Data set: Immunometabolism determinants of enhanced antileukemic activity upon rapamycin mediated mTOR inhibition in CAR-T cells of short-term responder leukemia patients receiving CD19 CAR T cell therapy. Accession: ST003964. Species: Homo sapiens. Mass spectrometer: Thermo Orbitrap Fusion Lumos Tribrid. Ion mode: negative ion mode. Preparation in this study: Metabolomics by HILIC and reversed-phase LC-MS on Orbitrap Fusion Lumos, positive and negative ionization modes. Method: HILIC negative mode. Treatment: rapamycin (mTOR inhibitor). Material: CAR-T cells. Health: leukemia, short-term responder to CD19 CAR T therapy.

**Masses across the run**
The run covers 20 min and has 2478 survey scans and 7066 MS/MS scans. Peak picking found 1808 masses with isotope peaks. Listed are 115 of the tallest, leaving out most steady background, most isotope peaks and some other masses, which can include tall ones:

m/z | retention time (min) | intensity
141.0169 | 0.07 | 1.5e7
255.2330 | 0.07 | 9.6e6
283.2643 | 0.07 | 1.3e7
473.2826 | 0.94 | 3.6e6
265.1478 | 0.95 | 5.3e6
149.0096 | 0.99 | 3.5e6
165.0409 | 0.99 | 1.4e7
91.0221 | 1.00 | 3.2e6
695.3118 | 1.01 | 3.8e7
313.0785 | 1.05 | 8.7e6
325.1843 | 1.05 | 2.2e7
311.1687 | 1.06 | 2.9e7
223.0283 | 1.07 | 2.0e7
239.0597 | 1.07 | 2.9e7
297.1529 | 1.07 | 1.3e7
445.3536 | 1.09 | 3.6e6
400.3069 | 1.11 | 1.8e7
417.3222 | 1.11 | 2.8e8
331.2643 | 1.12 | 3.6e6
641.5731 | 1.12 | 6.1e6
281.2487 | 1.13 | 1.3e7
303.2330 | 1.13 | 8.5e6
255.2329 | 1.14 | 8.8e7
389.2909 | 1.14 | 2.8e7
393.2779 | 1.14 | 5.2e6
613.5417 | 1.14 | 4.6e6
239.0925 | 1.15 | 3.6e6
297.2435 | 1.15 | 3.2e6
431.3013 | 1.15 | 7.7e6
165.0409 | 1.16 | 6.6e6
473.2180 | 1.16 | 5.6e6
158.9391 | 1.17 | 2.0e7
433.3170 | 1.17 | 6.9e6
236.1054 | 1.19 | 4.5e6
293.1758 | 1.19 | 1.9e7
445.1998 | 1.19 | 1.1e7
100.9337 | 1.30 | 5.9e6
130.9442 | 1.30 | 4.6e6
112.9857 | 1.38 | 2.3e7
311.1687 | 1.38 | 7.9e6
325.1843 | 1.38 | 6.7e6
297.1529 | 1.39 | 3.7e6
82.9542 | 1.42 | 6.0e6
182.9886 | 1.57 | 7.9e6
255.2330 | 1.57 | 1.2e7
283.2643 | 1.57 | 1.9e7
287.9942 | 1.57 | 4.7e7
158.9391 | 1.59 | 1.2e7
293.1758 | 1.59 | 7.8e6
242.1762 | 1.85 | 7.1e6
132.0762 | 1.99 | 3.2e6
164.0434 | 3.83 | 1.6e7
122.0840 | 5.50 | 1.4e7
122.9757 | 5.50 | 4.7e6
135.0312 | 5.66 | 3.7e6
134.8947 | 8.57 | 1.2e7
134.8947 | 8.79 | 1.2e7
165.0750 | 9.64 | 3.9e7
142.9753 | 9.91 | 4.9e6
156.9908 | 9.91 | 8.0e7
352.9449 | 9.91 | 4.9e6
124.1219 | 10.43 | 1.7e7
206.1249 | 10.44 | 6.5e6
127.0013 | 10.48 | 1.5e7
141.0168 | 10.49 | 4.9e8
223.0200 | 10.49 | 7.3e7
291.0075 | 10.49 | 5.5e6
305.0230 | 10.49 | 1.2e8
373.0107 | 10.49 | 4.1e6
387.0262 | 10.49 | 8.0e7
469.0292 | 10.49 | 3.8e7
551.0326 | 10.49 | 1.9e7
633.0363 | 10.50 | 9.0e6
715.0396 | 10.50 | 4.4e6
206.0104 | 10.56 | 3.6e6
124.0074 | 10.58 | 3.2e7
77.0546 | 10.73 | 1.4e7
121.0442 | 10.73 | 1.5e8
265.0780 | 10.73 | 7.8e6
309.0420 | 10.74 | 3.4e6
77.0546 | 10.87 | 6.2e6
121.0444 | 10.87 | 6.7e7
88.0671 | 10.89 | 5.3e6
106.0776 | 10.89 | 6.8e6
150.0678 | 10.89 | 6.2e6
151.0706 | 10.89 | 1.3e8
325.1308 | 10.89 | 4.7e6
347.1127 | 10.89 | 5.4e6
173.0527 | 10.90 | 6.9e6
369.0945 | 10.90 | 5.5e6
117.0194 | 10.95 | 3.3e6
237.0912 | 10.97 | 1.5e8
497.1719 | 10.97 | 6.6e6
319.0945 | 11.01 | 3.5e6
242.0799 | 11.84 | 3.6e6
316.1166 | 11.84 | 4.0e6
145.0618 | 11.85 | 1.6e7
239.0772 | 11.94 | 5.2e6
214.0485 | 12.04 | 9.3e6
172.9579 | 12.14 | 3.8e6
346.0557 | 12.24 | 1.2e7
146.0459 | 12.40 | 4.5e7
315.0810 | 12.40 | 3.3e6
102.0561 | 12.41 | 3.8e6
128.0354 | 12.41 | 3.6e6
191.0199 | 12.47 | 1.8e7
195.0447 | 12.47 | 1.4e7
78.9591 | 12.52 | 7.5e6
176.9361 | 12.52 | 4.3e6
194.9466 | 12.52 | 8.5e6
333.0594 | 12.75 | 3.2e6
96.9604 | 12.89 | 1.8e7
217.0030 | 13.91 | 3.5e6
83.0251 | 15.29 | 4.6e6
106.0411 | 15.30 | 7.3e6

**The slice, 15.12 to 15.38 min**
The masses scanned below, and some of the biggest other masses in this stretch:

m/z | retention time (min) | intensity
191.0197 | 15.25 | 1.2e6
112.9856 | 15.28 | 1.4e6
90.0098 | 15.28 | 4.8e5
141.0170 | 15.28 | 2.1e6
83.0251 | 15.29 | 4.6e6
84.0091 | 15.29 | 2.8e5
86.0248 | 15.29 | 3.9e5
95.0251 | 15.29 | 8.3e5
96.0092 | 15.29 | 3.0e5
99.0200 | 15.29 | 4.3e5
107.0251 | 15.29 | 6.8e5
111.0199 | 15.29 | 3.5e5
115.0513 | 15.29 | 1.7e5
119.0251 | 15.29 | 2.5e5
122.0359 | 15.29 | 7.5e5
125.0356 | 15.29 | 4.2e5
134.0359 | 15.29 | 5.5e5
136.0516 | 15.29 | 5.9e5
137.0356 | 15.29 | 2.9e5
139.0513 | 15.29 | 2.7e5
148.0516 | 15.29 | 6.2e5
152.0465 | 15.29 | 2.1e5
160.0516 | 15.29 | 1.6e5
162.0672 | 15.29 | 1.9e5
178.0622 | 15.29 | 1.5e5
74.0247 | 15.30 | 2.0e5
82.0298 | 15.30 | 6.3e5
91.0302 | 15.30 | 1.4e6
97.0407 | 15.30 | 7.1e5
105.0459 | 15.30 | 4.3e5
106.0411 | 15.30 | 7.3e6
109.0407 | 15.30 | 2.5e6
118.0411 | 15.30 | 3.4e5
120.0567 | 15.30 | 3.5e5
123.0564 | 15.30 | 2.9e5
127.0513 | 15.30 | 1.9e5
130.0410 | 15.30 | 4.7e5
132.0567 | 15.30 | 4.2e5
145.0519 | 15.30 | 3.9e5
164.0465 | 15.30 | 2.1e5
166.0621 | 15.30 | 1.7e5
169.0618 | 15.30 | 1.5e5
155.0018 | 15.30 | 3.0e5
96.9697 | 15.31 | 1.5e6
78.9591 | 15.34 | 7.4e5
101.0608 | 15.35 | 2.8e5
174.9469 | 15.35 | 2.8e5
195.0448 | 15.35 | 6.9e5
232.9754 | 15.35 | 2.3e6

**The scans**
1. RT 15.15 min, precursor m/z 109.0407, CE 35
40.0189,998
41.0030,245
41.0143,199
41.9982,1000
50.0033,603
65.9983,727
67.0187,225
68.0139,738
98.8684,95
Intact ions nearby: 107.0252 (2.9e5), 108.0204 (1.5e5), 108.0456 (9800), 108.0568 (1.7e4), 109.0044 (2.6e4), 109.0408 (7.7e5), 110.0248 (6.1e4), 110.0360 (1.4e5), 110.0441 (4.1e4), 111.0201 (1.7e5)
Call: Composition C5H5N2O-; not identified further.
Assigned peaks:
68.0139 = C3H2NO- (loss of C2H3N)
67.0187 = C4H3O- (loss of CH2N2)
65.9983 = C3NO- (loss of C2H5N)
50.0033 = C3N- (loss of C2H5NO)
41.9982 = CNO- (loss of C4H5N)
41.0030 = C2HO- (loss of C3H4N2)
40.0189 = C2H2N- (loss of C3H3NO)

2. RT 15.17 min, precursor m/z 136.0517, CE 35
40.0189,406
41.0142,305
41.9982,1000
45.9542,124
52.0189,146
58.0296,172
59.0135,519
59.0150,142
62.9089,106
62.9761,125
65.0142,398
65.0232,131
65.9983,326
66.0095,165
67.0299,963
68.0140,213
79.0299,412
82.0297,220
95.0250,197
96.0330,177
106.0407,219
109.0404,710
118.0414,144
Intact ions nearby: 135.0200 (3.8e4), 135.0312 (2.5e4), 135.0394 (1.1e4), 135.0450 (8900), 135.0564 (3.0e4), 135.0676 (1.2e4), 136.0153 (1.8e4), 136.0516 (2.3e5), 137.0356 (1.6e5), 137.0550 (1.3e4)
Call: C6H6N3O-; most likely C6H7N3O as [M-H]-. No structure assigned.
Assigned peaks:
118.0414 = C6H4N3- (loss of H2O)
109.0404 = C5H5N2O- (loss of HCN)
106.0407 = C5H4N3- (loss of CH2O)
96.0330 = C4H4N2O-•
95.0250 = C4H3N2O- (loss of C2H3N)
82.0297 = C4H4NO- (loss of C2H2N2)
79.0299 = C4H3N2- (loss of C2H3NO)
68.0140 = C3H2NO- (loss of C3H4N2)
67.0299 = C3H3N2- (loss of C3H3NO)
65.9983 = C3NO- (loss of C3H6N2)
65.0142 = C3HN2- (loss of C3H5NO)
58.0296 = C2H4NO- (loss of C4H2N2)
52.0189 = C3H2N- (loss of C3H4N2O)
41.9982 = CNO- (loss of C5H6N2)
40.0189 = C2H2N- (loss of C4H4N2O)

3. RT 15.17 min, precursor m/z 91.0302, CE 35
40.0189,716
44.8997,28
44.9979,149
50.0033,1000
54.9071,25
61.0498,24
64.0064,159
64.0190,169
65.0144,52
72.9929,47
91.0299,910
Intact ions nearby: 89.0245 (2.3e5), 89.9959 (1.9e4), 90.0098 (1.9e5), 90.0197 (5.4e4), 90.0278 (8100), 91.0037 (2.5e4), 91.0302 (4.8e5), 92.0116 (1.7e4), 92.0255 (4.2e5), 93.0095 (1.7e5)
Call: Composition C5H3N2-; not identified further.
Assigned peaks:
91.0299 = precursor
65.0144 = C3HN2- (loss of C2H2)
64.0190 = C4H2N- (loss of HCN)
64.0064 = C3N2-•
50.0033 = C3N- (loss of C2H3N)

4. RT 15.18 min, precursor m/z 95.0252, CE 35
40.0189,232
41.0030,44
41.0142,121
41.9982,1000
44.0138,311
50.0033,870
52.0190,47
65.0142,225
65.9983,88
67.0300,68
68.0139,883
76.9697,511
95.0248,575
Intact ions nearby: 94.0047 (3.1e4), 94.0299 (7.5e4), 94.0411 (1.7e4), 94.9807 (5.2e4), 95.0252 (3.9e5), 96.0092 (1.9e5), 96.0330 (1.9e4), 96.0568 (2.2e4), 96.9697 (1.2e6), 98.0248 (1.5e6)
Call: Elutes with scan 2, which has this ion among its fragments, so it may be a piece broken off in the ion source. Without that clue: Composition C4H3N2O-; not identified further.
Assigned peaks:
95.0248 = precursor
68.0139 = C3H2NO- (loss of HCN)
67.0300 = C3H3N2- (loss of CO)
65.9983 = C3NO- (loss of CH3N)
65.0142 = C3HN2- (loss of CH2O)
52.0190 = C3H2N- (loss of HNCO)
50.0033 = C3N- (loss of CH3NO)
41.9982 = CNO- (loss of C3H3N)
41.0030 = C2HO- (loss of C2H2N2)
40.0189 = C2H2N- (loss of C2HNO)

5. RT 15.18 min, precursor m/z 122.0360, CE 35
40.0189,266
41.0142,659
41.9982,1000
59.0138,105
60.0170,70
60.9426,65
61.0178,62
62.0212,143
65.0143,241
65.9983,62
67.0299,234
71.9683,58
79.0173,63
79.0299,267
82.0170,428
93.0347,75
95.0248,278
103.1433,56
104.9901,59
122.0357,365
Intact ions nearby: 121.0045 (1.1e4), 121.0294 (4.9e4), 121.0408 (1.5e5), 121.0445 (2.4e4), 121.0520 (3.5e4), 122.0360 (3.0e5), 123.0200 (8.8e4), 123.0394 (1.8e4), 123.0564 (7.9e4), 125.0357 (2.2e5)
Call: C5H4N3O-; most likely C5H5N3O as [M-H]-. No structure assigned.
Candidates for C5H5N3O [M-H]-, with the chance of each:
3-(1,2,4-oxadiazol-5-yl)propanenitrile, N#CCCc1ncno1 14%
2-(2-oxo-1H-imidazol-3-yl)acetonitrile, N#CCn1cc[nH]c1=O 10%
N#CCc1cc(=O)[nH][nH]1 (in silico) 6%
other 70%
Assigned peaks:
122.0357 = precursor
95.0248 = C4H3N2O- (loss of HCN)
82.0170 = C3H2N2O-•
79.0299 = C4H3N2- (loss of HNCO)
67.0299 = C3H3N2- (loss of C2HNO)
65.9983 = C3NO- (loss of C2H4N2)
65.0143 = C3HN2- (loss of C2H3NO)
41.9982 = CNO- (loss of C4H4N2)
40.0189 = C2H2N- (loss of C3H2N2O)

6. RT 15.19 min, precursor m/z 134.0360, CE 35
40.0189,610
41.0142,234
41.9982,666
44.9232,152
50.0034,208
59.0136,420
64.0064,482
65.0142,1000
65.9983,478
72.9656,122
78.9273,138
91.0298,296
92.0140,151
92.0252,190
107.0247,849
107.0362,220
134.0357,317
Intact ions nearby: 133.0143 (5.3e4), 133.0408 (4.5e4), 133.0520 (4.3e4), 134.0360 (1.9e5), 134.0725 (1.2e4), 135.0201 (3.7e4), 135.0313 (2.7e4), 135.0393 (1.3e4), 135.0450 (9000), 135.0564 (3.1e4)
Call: C6H4N3O-; most likely C6H5N3O as [M-H]-. No structure assigned.
Assigned peaks:
134.0357 = precursor
107.0247 = C5H3N2O- (loss of HCN)
92.0252 = C4H2N3- (loss of C2H2O)
91.0298 = C5H3N2- (loss of HNCO)
65.9983 = C3NO- (loss of C3H4N2)
65.0142 = C3HN2- (loss of C3H3NO)
64.0064 = C3N2-•
50.0034 = C3N- (loss of C3H4N2O)
41.9982 = CNO- (loss of C5H4N2)
40.0189 = C2H2N- (loss of C4H2N2O)

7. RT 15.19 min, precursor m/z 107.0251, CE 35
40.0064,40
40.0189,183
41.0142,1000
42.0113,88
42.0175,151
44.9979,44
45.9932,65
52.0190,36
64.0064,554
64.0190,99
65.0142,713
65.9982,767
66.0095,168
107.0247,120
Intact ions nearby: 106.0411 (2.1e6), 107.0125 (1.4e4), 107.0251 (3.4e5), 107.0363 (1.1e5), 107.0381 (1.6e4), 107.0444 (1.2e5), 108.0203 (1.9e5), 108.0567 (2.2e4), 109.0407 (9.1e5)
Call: Elutes with scan 6, which has this ion among its fragments, so it may be a piece broken off in the ion source. From this scan alone: Composition C5H3N2O-; not identified further.
Assigned peaks:
107.0247 = precursor
65.9982 = C3NO- (loss of C2H3N)
65.0142 = C3HN2- (loss of C2H2O)
64.0190 = C4H2N- (loss of HNCO)
64.0064 = C3N2-•
40.0189 = C2H2N- (loss of C3HNO)

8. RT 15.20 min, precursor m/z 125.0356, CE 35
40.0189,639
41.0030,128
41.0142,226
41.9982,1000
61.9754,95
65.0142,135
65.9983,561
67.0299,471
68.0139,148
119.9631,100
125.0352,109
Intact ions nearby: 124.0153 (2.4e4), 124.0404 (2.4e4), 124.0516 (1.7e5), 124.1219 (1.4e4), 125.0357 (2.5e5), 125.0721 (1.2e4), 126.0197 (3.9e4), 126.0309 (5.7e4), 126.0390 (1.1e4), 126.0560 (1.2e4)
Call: Composition C5H5N2O2-; not identified further.
Assigned peaks:
125.0352 = precursor
68.0139 = C3H2NO- (loss of C2H3NO)
67.0299 = C3H3N2- (loss of C2H2O2)
65.9983 = C3NO- (loss of C2H5NO)
65.0142 = C3HN2- (loss of C2H4O2)
41.9982 = CNO- (loss of C4H5NO)
41.0030 = C2HO- (loss of C3H4N2O)
40.0189 = C2H2N- (loss of C3H3NO2)

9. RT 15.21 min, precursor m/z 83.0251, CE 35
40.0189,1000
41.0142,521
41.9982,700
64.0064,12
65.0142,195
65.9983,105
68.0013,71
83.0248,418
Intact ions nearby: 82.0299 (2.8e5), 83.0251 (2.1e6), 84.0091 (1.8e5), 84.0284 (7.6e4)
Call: Composition C3H3N2O-; not identified further.
Assigned peaks:
83.0248 = precursor
65.9983 = C3NO- (loss of NH3)
65.0142 = C3HN2- (loss of H2O)
41.9982 = CNO- (loss of C2H3N)
40.0189 = C2H2N- (loss of HNCO)

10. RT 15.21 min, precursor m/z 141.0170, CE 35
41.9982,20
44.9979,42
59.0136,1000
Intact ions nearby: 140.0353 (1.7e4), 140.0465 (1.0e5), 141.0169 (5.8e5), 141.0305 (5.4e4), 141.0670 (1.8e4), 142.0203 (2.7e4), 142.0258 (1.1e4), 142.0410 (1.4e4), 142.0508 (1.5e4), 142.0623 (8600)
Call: Composition C4H6NaO4-; not identified further. Another ion of the same compound would help confirm this.
Assigned peaks:
59.0136 = C2H3O2- (loss of C2H3NaO2)
44.9979 = CHO2- (loss of C3H5NaO2)

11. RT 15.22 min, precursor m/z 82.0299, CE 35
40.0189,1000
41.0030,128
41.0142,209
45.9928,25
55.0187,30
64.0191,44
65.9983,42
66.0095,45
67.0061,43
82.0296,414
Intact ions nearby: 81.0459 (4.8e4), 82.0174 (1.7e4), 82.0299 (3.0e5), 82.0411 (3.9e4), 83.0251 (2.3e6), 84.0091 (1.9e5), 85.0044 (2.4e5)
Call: Comes out with scan 2, whose fragments include this mass, so it may be a piece broken off in the ion source. Going by this scan only: Composition C4H4NO-; not identified further. Class: Organooxygen compounds.
Assigned peaks:
82.0296 = precursor
65.9983 = C3NO- (loss of CH4)
64.0191 = C4H2N- (loss of H2O)
41.0030 = C2HO- (loss of C2H3N)
40.0189 = C2H2N- (loss of C2H2O)

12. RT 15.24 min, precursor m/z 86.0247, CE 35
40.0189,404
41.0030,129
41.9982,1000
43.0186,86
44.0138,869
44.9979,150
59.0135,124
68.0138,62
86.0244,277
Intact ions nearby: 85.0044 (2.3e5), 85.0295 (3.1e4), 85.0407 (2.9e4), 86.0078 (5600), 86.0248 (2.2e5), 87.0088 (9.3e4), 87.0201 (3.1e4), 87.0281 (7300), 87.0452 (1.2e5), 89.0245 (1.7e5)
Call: Composition C3H4NO2-; not identified further.
Assigned peaks:
86.0244 = precursor
68.0138 = C3H2NO- (loss of H2O)
59.0135 = C2H3O2- (loss of HCN)
44.9979 = CHO2- (loss of C2H3N)
44.0138 = CH2NO- (loss of C2H2O)
43.0186 = C2H3O- (loss of HNCO)
41.9982 = CNO- (loss of C2H4O)
41.0030 = C2HO- (loss of CH3NO)
40.0189 = C2H2N- (loss of CH2O2)

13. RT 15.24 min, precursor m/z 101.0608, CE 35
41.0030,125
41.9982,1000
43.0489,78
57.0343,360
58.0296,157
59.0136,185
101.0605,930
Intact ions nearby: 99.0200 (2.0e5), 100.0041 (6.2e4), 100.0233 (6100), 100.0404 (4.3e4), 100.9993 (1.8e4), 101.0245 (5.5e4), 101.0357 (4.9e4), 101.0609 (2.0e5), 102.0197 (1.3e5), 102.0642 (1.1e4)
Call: C5H9O2-; most likely C5H10O2 as [M-H]-. No structure assigned.

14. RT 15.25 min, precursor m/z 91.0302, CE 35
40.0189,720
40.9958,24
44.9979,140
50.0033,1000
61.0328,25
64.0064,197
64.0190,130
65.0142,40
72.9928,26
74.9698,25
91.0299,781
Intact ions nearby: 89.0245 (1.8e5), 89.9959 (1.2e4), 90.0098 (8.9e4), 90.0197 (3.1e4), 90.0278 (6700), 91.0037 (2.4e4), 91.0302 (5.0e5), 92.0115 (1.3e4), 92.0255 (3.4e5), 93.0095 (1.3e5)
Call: Composition C5H3N2-; not identified further.
Assigned peaks:
91.0299 = precursor
65.0142 = C3HN2- (loss of C2H2)
64.0190 = C4H2N- (loss of HCN)
64.0064 = C3N2-•
50.0033 = C3N- (loss of C2H3N)

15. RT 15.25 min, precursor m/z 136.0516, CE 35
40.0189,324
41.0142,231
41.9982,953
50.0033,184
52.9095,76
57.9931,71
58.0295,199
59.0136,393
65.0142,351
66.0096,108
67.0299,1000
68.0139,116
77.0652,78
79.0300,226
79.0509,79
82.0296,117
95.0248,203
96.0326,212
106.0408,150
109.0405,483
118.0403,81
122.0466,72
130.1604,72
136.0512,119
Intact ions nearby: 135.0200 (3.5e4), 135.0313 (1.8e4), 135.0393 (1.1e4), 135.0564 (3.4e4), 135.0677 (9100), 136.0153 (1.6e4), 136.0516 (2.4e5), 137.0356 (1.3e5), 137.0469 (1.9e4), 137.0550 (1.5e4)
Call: C6H6N3O-; most likely C6H7N3O as [M-H]-. No structure assigned.
Assigned peaks:
136.0512 = precursor
118.0403 = C6H4N3- (loss of H2O)
109.0405 = C5H5N2O- (loss of HCN)
106.0408 = C5H4N3- (loss of CH2O)
96.0326 = C4H4N2O-•
95.0248 = C4H3N2O- (loss of C2H3N)
82.0296 = C4H4NO- (loss of C2H2N2)
79.0300 = C4H3N2- (loss of C2H3NO)
68.0139 = C3H2NO- (loss of C3H4N2)
67.0299 = C3H3N2- (loss of C3H3NO)
65.0142 = C3HN2- (loss of C3H5NO)
58.0295 = C2H4NO- (loss of C4H2N2)
50.0033 = C3N- (loss of C3H6N2O)
41.9982 = CNO- (loss of C5H6N2)
40.0189 = C2H2N- (loss of C4H4N2O)

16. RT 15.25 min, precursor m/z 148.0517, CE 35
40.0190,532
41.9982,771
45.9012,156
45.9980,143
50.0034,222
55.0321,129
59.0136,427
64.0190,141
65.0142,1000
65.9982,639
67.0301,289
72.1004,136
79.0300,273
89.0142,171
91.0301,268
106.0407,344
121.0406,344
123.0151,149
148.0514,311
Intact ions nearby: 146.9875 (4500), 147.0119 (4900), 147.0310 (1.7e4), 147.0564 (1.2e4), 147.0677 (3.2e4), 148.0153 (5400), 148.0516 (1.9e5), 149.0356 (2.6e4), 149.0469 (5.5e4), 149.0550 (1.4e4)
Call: C7H6N3O-; most likely C7H7N3O as [M-H]-. No structure assigned.
Candidates for C7H7N3O [M-H]-, with the chance of each:
4-amino-6-methyl-2-oxo-1H-pyridine-3-carbonitrile, Cc1cc(N)c(C#N)c(=O)[nH]1 10%
other 90%
Assigned peaks:
148.0514 = precursor
121.0406 = C6H5N2O- (loss of HCN)
106.0407 = C5H4N3- (loss of C2H2O)
91.0301 = C5H3N2- (loss of C2H3NO)
79.0300 = C4H3N2- (loss of C3H3NO)
67.0301 = C3H3N2- (loss of C4H3NO)
65.9982 = C3NO- (loss of C4H6N2)
65.0142 = C3HN2- (loss of C4H5NO)
64.0190 = C4H2N- (loss of C3H4N2O)
50.0034 = C3N- (loss of C4H6N2O)
41.9982 = CNO-
40.0190 = C2H2N-

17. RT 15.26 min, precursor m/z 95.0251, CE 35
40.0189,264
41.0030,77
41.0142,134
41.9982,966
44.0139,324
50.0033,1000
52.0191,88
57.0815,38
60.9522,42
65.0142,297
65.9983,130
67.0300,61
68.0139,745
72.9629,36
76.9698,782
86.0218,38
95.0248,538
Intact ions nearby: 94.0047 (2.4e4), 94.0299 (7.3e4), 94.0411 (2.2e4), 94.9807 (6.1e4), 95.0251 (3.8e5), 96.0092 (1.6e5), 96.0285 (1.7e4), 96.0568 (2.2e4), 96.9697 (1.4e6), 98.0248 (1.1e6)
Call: Comes out with scan 2, whose fragments include this mass, so it may be a piece formed before the scan. Without that clue: C4H3N2O-; most likely C4H4N2O as [M-H]-. No structure assigned.
Candidates for C4H4N2O [M-H]-, with the chance of each:
N-(2-cyanoethenyl)formamide, N#CC=CNC=O 12%
1H-pyrimidin-6-one, O=c1ccnc[nH]1 5%
OC=C1C=NN=C1 3%
other 80%
Assigned peaks:
95.0248 = precursor
68.0139 = C3H2NO- (loss of HCN)
67.0300 = C3H3N2- (loss of CO)
65.9983 = C3NO- (loss of CH3N)
65.0142 = C3HN2- (loss of CH2O)
52.0191 = C3H2N- (loss of HNCO)
50.0033 = C3N- (loss of CH3NO)
41.9982 = CNO- (loss of C3H3N)
41.0030 = C2HO- (loss of C2H2N2)
40.0189 = C2H2N- (loss of C2HNO)

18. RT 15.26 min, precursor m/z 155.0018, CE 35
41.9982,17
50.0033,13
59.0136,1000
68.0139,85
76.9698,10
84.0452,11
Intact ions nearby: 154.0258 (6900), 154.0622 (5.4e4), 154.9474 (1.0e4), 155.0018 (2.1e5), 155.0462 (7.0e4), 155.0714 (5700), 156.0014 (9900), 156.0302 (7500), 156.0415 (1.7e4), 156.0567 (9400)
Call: Fragments with one fitting formula: 59.0136 C2H3O2-. Ranked ion formulas (unconfirmed): C3H7O5S- 0.65; C5H4N2O2P- 0.29. The first would be C3H8O5S as [M-H]-. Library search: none.

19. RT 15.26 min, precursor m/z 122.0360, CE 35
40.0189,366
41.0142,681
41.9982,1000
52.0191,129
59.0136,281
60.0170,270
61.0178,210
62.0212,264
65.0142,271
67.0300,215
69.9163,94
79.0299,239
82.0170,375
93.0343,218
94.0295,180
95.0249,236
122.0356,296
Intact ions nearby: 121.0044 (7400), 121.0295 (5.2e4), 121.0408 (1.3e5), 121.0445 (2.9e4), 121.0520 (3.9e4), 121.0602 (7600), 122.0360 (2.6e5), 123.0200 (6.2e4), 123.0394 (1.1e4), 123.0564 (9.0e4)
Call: C5H4N3O-; most likely C5H5N3O as [M-H]-. No structure assigned.
Candidates for C5H5N3O [M-H]-, with the chance of each:
3-(1,2,4-oxadiazol-5-yl)propanenitrile, N#CCCc1ncno1 14%
2-(2-oxo-1H-imidazol-3-yl)acetonitrile, N#CCn1cc[nH]c1=O 10%
N#CCc1cc(=O)[nH][nH]1 (in silico) 6%
other 70%
Assigned peaks:
122.0356 = precursor
95.0249 = C4H3N2O- (loss of HCN)
82.0170 = C3H2N2O-•
79.0299 = C4H3N2- (loss of HNCO)
67.0300 = C3H3N2- (loss of C2HNO)
65.0142 = C3HN2- (loss of C2H3NO)
52.0191 = C3H2N- (loss of C2H2N2O)
41.9982 = CNO- (loss of C4H4N2)
40.0189 = C2H2N- (loss of C3H2N2O)

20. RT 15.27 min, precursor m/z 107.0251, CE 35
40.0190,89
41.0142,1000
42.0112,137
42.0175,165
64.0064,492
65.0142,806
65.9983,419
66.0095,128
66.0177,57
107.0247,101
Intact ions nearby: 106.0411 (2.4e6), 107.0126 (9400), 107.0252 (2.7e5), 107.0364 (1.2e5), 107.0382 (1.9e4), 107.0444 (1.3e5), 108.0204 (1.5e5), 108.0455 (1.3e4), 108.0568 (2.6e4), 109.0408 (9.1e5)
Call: Appears at about the same time as scan 6, which has this ion among its fragments, so it may be a piece formed before the scan. Without that clue: Composition C5H3N2O-; not identified further.
Assigned peaks:
107.0247 = precursor
65.9983 = C3NO- (loss of C2H3N)
65.0142 = C3HN2- (loss of C2H2O)
64.0064 = C3N2-•
40.0190 = C2H2N- (loss of C3HNO)

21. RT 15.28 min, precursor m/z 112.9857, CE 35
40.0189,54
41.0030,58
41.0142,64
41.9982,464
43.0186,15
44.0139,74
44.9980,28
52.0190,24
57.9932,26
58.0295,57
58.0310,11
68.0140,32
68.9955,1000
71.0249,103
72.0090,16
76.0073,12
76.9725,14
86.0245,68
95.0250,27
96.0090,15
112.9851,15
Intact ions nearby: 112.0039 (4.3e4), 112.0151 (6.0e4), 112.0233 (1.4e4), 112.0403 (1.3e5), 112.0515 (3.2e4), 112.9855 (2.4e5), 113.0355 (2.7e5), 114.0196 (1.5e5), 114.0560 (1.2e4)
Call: C2F3O2-; most likely C2HF3O2 as [M-H]-. No structure assigned. A better scan would help confirm this. The spectrum may be mixed.
Candidates for C2HF3O2 [M-H]-, with the chance of each:
Trifluoroacetic acid, O=C(O)C(F)(F)F 39%
2,2-difluoro-2-hydroxyacetyl fluoride, O=C(F)C(O)(F)F 9%
difluoromethyl carbonofluoridate, O=C(F)OC(F)F 4%
other 48%
Assigned peaks:
112.9851 = precursor
68.9955 = CF3- (loss of CO2)

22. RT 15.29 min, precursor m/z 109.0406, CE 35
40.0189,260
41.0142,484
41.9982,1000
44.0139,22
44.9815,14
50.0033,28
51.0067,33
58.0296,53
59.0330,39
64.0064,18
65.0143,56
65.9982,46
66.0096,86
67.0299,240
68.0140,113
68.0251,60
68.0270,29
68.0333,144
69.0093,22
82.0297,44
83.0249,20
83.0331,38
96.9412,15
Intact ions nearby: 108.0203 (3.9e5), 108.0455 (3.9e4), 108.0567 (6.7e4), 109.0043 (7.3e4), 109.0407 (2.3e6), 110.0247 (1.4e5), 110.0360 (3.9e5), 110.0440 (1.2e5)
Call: C5H5N2O-; most likely C5H6N2O as [M-H]-. No structure assigned.
Candidates for C5H6N2O [M-H]-, with the chance of each:
2-methyl-4-methylidene-1H-imidazol-5-one, C=C1N=C(C)NC1=O 6%
1-Acetylimidazole, CC(=O)n1ccnc1 6%
2-methyl-1H-pyrimidin-6-one, Cc1nccc(=O)[nH]1 3%
other 85%
Assigned peaks:
82.0297 = C4H4NO- (loss of HCN)
68.0140 = C3H2NO- (loss of C2H3N)
67.0299 = C3H3N2- (loss of C2H2O)
65.9982 = C3NO- (loss of C2H5N)
65.0143 = C3HN2- (loss of C2H4O)
41.9982 = CNO- (loss of C4H5N)
40.0189 = C2H2N- (loss of C3H3NO)

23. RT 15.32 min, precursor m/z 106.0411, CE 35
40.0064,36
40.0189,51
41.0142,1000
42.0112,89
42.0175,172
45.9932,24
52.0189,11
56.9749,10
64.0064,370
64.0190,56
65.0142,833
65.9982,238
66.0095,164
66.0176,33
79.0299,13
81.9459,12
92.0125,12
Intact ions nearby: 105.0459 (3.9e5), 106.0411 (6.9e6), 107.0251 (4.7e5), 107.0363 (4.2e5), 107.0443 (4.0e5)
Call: Composition C5H4N3-; not identified further.
Assigned peaks:
65.0142 = C3HN2- (loss of C2H3N)
64.0190 = C4H2N- (loss of CH2N2)
64.0064 = C3N2-•
40.0189 = C2H2N- (loss of C3H2N2)

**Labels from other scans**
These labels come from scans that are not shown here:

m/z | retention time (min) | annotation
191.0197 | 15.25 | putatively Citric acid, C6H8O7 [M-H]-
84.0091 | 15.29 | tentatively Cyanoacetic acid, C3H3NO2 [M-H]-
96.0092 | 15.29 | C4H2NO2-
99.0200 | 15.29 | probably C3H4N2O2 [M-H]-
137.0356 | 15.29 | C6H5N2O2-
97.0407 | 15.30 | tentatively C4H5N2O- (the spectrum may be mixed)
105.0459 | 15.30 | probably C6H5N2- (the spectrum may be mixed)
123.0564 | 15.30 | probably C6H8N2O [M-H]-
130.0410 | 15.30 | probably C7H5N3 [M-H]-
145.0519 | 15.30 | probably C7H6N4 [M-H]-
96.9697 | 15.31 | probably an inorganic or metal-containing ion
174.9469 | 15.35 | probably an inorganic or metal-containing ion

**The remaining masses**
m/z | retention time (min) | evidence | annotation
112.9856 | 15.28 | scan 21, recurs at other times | probably C2HF3O2 [M-H]- (the spectrum may be mixed) (perhaps background, or a peak's tail)
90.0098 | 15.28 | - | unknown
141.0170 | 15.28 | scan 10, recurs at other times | probably C4H6NaO4- (perhaps background, or a peak's tail)
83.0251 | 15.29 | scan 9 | C3H3N2O-
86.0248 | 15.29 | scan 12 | C3H4NO2-
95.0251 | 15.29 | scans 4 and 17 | probably C4H4N2O [M-H]-
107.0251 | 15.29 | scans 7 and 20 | C5H3N2O-
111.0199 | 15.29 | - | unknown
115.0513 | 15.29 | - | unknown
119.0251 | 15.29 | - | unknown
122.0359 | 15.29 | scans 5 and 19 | probably C5H5N3O [M-H]-
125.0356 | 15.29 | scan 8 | C5H5N2O2-
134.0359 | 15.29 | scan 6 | probably C6H5N3O [M-H]-
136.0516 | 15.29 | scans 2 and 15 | probably C6H7N3O [M-H]-
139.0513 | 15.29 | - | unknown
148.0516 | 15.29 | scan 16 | probably C7H7N3O [M-H]-
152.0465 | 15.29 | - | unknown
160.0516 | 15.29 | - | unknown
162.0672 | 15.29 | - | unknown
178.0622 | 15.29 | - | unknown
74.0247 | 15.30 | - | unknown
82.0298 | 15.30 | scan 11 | C4H4NO-
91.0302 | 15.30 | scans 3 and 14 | C5H3N2-
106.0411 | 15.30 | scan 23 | C5H4N3-
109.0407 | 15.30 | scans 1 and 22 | probably C5H6N2O [M-H]-
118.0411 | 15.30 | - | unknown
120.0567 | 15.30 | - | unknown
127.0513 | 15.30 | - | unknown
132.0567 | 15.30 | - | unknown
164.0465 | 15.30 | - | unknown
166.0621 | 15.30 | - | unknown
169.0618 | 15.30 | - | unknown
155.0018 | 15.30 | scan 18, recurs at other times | unknown (perhaps background, or a peak's tail)
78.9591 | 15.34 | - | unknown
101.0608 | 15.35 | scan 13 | probably C5H10O2 [M-H]-
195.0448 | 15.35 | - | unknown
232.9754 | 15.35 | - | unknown